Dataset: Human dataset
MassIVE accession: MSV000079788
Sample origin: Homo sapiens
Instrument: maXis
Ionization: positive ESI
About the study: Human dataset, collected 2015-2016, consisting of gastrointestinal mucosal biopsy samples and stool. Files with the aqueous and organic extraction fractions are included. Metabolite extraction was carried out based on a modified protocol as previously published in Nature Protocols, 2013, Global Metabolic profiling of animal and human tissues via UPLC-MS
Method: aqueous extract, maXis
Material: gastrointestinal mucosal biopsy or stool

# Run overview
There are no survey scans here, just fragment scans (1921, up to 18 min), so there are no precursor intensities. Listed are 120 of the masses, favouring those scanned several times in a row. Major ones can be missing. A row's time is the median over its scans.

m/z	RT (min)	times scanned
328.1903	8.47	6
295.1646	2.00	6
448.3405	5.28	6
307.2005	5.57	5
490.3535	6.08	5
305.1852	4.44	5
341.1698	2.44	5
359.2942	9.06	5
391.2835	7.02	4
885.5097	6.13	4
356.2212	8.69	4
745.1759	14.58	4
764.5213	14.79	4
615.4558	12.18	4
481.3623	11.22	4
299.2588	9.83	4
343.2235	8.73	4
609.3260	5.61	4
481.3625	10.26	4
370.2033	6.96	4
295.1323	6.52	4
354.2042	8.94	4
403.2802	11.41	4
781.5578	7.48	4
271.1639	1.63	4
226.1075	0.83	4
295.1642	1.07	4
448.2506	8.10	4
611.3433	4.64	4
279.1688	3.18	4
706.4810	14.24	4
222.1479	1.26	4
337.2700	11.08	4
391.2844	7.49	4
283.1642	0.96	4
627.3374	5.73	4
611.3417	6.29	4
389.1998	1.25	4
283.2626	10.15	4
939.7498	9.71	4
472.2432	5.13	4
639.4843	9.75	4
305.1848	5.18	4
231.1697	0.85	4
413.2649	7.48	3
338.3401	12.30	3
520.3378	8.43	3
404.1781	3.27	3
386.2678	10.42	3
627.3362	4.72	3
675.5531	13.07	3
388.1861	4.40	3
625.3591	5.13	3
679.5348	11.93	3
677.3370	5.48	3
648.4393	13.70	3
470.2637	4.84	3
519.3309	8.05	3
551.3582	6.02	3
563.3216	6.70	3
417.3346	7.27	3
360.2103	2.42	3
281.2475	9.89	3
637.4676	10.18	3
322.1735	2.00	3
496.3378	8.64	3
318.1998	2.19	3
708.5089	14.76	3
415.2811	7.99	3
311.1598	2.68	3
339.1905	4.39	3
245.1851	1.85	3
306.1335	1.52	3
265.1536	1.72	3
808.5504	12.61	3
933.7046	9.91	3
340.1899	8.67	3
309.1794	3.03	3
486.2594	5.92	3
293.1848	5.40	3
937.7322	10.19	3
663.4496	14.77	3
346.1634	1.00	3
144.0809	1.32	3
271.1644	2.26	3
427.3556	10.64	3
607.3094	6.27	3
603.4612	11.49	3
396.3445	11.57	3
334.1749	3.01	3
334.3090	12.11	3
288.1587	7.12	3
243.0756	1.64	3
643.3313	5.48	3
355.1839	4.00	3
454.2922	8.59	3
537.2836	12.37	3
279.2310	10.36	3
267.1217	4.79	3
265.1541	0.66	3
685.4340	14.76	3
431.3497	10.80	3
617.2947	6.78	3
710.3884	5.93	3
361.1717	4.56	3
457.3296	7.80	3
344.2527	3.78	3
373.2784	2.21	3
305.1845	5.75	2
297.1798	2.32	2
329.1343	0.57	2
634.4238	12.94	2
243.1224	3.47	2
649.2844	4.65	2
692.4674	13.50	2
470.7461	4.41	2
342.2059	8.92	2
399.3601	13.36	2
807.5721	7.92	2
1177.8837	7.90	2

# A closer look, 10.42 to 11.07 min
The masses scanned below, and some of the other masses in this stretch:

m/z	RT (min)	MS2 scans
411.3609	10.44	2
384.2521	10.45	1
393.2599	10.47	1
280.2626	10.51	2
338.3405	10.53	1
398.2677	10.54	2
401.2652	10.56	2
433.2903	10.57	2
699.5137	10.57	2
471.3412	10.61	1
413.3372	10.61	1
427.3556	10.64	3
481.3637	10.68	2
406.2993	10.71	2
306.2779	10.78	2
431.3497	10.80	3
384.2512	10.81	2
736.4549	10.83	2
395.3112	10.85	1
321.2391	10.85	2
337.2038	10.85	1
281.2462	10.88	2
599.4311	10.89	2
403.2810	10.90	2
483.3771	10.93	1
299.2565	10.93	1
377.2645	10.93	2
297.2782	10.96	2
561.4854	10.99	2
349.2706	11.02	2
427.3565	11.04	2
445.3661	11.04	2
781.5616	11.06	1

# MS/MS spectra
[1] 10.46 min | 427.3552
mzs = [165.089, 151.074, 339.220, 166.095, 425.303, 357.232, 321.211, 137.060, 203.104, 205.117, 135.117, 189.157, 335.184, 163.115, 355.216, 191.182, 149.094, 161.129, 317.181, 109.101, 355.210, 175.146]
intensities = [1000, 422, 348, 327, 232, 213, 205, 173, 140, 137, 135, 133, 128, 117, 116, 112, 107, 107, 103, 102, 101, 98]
Tentative composition C29H47O2+. A better scan would help confirm this. Much of the strong signal is not assigned to this ion.

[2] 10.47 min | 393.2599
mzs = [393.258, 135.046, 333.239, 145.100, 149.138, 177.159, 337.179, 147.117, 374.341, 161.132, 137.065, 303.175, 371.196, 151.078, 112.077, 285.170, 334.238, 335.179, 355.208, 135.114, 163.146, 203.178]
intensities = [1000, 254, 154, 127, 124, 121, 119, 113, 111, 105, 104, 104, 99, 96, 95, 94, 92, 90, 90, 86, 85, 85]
Mass differences fit C2H4O2 to 333.239. Small ions: 161.132 C12H17+, 147.117 C11H15+, 145.100 C11H13+.

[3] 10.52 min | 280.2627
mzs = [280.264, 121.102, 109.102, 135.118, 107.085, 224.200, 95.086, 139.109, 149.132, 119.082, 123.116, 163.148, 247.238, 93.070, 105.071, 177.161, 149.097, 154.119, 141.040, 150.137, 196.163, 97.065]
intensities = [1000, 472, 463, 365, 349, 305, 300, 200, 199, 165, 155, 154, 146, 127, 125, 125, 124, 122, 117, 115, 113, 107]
Composition C18H34NO+; not identified further.

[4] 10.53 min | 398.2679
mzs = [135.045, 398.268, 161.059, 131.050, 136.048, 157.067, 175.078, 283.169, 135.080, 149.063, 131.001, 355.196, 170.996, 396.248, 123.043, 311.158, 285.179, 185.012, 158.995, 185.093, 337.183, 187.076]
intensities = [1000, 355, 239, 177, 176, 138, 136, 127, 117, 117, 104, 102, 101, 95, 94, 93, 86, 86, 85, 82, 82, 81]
Composition C25H36NO3+; not identified further. Likely class: Benzodioxoles.
Peaks: 123.043 = C7H7O2+ | 131.050 = C9H7O+ | 135.045 = C8H7O2+ | 135.080 = C9H11O+ | 161.059 = C10H9O2+ | 187.076 = C12H11O2+ | 283.169 = C19H23O2+ | 398.268 = C25H36NO3+ precursor

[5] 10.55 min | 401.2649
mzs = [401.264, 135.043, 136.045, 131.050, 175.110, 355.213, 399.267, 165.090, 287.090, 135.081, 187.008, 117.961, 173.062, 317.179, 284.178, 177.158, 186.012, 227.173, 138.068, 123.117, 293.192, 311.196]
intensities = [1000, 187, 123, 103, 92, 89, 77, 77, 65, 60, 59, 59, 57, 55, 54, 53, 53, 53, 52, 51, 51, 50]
Small ions: 135.081 C9H11O+, 123.117 C9H15+.

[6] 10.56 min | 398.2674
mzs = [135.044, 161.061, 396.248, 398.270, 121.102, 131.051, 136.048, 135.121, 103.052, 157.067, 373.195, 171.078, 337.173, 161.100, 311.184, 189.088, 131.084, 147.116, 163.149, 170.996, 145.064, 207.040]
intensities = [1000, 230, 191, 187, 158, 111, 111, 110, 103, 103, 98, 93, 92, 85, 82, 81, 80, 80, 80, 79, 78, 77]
Composition C25H36NO3+; not identified further.
Peaks: 121.102 = C9H13+ | 135.044 = C8H7O2+ | 145.064 = C10H9O+ | 147.116 = C11H15+ | 163.149 = C12H19+ | 398.270 = C25H36NO3+ precursor

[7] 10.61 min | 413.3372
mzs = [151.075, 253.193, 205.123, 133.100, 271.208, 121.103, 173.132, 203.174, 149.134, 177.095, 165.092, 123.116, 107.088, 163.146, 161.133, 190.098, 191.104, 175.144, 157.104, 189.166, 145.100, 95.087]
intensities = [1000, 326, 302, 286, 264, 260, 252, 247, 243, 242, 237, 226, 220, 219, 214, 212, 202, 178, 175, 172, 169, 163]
Small ions: 173.132 C13H17+, 161.133 C12H17+, 145.100 C11H13+, 123.116 C9H15+.

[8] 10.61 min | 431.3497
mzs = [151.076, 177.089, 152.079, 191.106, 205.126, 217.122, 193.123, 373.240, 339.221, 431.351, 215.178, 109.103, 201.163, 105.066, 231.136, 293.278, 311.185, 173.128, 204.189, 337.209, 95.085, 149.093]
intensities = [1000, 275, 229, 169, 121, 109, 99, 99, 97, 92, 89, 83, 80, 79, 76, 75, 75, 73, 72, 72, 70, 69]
Tentative composition C28H47O3+.
Peaks: 95.085 = C7H11+ | 151.076 = C9H11O2+ | 191.106 = C12H15O2+ | 193.123 = C12H17O2+ | 201.163 = C15H21+ | 215.178 = C16H23+ | 217.122 = C14H17O2+ | 431.351 = C28H47O3+ precursor

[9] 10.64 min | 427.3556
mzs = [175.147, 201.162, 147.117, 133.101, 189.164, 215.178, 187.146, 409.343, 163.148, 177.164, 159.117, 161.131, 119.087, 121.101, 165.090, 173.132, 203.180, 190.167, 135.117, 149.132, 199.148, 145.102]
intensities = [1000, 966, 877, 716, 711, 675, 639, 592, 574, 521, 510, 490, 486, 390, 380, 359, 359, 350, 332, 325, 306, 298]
Composition C29H47O2+; not identified further.

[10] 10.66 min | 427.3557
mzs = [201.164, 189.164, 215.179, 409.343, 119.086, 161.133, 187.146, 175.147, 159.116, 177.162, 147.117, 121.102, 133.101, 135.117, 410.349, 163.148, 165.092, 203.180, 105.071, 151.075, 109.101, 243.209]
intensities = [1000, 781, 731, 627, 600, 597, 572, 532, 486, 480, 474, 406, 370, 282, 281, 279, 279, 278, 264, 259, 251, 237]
Composition C29H47O2+; not identified further.
Peaks: 105.071 = C8H9+ | 109.101 = C8H13+ | 119.086 = C9H11+ | 121.102 = C9H13+ | 133.101 = C10H13+ | 135.117 = C10H15+ | 147.117 = C11H15+ | 151.075 = C9H11O2+ | 159.116 = C12H15+ | 161.133 = C12H17+ | 163.148 = C12H19+ | 165.092 = C10H13O2+ | 175.147 = C13H19+ | 189.164 = C14H21+ | 201.164 = C15H21+ | 203.180 = C15H23+ | 215.179 = C16H23+

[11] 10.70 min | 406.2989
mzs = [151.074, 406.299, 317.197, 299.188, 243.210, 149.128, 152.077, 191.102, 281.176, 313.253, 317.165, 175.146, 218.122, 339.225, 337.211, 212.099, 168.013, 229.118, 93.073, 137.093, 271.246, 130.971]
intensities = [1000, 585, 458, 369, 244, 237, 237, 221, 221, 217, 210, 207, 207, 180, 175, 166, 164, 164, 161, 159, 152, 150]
Small ions: 149.128 C6H17N2O2+.

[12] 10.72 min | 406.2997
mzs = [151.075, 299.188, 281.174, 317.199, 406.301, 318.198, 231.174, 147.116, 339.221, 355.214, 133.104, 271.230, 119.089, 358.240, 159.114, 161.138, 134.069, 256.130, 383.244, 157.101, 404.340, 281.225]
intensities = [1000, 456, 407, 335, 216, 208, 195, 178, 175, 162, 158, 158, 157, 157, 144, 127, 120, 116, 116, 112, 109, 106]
Small ions: 157.101 C12H13+.

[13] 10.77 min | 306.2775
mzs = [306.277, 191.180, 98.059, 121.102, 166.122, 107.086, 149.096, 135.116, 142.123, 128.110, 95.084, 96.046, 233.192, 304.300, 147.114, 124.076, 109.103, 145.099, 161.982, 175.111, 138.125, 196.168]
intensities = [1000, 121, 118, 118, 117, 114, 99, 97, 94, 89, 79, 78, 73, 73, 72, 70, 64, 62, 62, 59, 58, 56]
Tentative composition C20H36NO+.

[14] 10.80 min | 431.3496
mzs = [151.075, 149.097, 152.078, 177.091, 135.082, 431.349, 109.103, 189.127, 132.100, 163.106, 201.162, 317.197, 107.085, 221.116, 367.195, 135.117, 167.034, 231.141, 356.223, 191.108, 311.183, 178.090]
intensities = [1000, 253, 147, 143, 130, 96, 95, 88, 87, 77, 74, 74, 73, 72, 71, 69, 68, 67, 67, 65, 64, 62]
Tentative composition C28H47O3+.
Peaks: 107.085 = C8H11+ | 135.117 = C10H15+ | 149.097 = C10H13O+ | 151.075 = C9H11O2+ | 177.091 = C11H13O2+ | 189.127 = C13H17O+ | 191.108 = C12H15O2+ | 221.116 = C13H17O3+ | 431.349 = C28H47O3+ precursor

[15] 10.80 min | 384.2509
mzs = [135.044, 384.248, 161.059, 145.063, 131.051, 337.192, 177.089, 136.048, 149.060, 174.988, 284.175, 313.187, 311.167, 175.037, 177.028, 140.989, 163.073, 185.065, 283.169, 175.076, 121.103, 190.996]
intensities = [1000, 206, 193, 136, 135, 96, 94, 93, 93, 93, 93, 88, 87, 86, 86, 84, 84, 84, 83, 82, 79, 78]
Tentative composition C24H34NO3+.
Peaks: 135.044 = C8H7O2+ | 149.060 = C9H9O2+ | 161.059 = C10H9O2+ | 175.076 = C11H11O2+ | 283.169 = C19H23O2+

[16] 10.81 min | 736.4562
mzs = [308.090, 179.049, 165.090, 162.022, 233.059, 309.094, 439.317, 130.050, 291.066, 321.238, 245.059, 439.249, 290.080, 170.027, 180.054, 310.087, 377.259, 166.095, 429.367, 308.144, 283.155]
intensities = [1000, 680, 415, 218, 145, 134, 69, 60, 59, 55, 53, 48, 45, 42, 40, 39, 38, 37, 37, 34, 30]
Likely formula C39H65N3O8S ([M+H]+, ion C39H66N3O8S+).
Peaks: 130.050 = C5H8NO3+ | 162.022 = C5H8NO3S+ | 170.027 = C7H8NO2S+ | 439.317 = C24H43N2O5+

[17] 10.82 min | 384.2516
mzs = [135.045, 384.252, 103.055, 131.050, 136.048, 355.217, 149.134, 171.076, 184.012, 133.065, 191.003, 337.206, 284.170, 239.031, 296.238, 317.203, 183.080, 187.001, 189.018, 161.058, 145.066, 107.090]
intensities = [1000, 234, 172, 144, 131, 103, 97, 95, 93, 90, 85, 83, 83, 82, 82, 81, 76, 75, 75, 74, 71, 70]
Composition C24H34NO3+; not identified further.
Peaks: 131.050 = C9H7O+ | 133.065 = C9H9O+ | 135.045 = C8H7O2+ | 183.080 = C13H11O+ | 296.238 = C21H30N+ loss of C3H4O3 | 384.252 = C24H34NO3+ precursor

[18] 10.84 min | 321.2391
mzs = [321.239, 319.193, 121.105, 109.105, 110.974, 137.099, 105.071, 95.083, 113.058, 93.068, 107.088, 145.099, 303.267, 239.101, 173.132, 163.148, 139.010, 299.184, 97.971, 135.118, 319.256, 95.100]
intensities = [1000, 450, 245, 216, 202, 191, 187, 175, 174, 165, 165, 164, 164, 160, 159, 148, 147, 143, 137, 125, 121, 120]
Composition C18H34NaO3+; not identified further. Another ion of the same compound would help confirm this. Much of the strong signal is not assigned to this ion.

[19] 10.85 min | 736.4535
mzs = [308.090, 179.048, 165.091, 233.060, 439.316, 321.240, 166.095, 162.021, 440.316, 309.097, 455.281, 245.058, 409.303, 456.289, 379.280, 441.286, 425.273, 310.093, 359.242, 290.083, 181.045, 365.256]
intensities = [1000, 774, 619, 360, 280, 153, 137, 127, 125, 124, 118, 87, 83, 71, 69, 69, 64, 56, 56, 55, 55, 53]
Likely formula C39H65N3O8S ([M+H]+, ion C39H66N3O8S+).
Peaks: 165.091 = C10H13O2+ | 181.045 = C4H9N2O6+ | 245.058 = C9H13N2O4S+ | 290.083 = C18H12NO3+ | 309.097 = C15H17O7+ | 379.280 = C18H39N2O6+ | 425.273 = C24H41O4S+ | 456.289 = C23H42N3O4S+

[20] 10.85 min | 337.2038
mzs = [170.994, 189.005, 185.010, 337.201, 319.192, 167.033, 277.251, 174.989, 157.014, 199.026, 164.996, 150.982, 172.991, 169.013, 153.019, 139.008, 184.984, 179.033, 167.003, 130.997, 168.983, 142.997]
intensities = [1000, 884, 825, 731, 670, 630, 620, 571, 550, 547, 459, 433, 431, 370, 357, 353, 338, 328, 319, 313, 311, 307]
Unassigned.

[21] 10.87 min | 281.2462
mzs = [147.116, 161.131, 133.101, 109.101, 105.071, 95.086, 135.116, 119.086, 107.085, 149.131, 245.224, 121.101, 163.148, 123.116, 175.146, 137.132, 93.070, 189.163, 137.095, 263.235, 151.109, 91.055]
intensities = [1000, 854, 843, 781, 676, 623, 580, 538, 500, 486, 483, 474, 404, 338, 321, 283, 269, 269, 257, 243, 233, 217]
Composition C18H33O2+; not identified further.
Peaks: 91.055 = C7H7+ | 93.070 = C7H9+ | 95.086 = C7H11+ | 105.071 = C8H9+ | 107.085 = C8H11+ | 109.101 = C8H13+ | 119.086 = C9H11+ | 121.101 = C9H13+ | 123.116 = C9H15+ | 133.101 = C10H13+ | 135.116 = C10H15+ | 137.132 = C10H17+ | 147.116 = C11H15+ | 149.131 = C11H17+ | 163.148 = C12H19+

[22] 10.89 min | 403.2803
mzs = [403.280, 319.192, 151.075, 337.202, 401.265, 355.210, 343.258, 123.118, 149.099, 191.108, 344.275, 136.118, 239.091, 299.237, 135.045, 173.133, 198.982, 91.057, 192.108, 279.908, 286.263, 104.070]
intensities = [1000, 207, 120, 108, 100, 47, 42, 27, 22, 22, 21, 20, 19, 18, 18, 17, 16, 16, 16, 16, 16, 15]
Small ions: 173.133 C13H17+, 123.118 C9H15+, 104.070 C4H10NO2+.

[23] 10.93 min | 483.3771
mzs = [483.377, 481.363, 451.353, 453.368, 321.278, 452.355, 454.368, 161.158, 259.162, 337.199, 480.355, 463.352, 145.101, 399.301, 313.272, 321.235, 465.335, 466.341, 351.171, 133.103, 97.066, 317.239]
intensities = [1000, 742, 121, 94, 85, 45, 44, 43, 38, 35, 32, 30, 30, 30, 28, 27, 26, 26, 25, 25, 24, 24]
Ranked ion formulas (unconfirmed): C27H51N2O5+ 0.26. Mass differences fit CH2O to 453.368, CH4O to 451.353.

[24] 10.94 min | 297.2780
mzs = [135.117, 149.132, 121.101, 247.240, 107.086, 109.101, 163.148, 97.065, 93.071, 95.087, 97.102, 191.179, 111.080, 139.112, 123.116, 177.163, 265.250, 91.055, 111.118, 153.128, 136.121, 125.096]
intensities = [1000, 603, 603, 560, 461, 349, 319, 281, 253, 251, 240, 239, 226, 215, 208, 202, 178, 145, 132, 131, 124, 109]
Likely formula C19H36O2 ([M+H]+, ion C19H37O2+). Likely class: Fatty Acyls.
Peaks: 91.055 = C7H7+ | 97.065 = C6H9O+ | 107.086 = C8H11+ | 109.101 = C8H13+ | 111.080 = C7H11O+ | 121.101 = C9H13+ | 123.116 = C9H15+ | 125.096 = C8H13O+ | 135.117 = C10H15+ | 139.112 = C9H15O+ | 149.132 = C11H17+ | 163.148 = C12H19+

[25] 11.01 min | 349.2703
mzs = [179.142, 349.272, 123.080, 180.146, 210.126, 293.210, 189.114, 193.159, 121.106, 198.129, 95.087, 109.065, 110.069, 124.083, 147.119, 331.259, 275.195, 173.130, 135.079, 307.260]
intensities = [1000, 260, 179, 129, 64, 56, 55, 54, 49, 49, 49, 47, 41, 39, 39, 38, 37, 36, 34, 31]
Composition C22H37O3+; not identified further. A better scan would help confirm this.

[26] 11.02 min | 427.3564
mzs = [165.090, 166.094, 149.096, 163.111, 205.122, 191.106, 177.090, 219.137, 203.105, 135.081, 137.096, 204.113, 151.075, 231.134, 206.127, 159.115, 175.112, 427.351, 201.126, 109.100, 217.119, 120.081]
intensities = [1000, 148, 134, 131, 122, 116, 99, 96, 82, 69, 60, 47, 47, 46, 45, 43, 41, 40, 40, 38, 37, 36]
Composition C29H47O2+; not identified further.
Chance of each structure for C29H46O2 [M+H]+: CC(C)=CCCC(C)=CCCC(C)CCCC1(C)CCc2c(C)c(O)c(C)c(C)c2O1 48% | not listed 52%
Peaks: 135.081 = C9H11O+ | 137.096 = C9H13O+ | 149.096 = C10H13O+ | 151.075 = C9H11O2+ | 163.111 = C11H15O+ | 165.090 = C10H13O2+ | 175.112 = C12H15O+ | 191.106 = C12H15O2+ | 203.105 = C13H15O2+ | 205.122 = C13H17O2+ | 219.137 = C14H19O2+

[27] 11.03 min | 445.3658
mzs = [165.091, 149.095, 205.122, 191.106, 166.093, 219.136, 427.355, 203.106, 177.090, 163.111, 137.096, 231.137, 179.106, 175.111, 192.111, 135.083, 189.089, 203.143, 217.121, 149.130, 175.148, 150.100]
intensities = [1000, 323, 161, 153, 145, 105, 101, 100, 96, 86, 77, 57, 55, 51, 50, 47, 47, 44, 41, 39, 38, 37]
Composition C29H49O3+; not identified further.
Peaks: 137.096 = C9H13O+ | 149.095 = C10H13O+ | 165.091 = C10H13O2+ | 175.111 = C12H15O+ | 177.090 = C11H13O2+ | 179.106 = C11H15O2+ | 191.106 = C12H15O2+ | 203.106 = C13H15O2+ | 203.143 = C14H19O+ | 205.122 = C13H17O2+ | 231.137 = C15H19O2+ | 427.355 = C29H47O2+ loss of H2O

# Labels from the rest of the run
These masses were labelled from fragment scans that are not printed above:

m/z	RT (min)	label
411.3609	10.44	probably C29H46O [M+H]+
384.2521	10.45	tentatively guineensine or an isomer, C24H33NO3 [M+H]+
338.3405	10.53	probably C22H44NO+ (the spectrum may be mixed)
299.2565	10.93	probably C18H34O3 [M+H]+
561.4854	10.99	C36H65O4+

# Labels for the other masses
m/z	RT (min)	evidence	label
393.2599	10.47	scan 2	unknown
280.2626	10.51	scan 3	probably C18H34NO+
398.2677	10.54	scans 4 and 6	C25H36NO3+
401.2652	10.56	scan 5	unknown
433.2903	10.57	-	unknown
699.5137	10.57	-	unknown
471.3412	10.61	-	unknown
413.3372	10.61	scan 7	unknown
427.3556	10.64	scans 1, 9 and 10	tentatively C29H47O2+ (the spectrum may be mixed)
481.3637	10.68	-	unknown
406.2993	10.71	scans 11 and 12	unknown
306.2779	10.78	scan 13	tentatively C20H36NO+
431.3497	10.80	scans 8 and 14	tentatively C28H47O3+
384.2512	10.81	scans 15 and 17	tentatively C24H34NO3+
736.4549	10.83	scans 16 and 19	probably C39H65N3O8S [M+H]+
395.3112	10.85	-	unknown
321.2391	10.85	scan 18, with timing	probably [M+Na]+ of the molecule that gives 299.2565 (C18H34O3)
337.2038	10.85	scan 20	unknown
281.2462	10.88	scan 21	C18H33O2+
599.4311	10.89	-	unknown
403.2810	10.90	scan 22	unknown
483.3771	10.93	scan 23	unknown
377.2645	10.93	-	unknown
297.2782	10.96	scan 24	probably C19H36O2 [M+H]+
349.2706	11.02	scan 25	probably C22H37O3+
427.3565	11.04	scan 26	C29H47O2+
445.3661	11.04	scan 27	C29H49O3+
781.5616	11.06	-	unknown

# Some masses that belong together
- At 10.93 min, 2 masses probably come from one molecule, C18H34O3: 299.2565 [M+H]+ and 321.2391 [M+Na]+.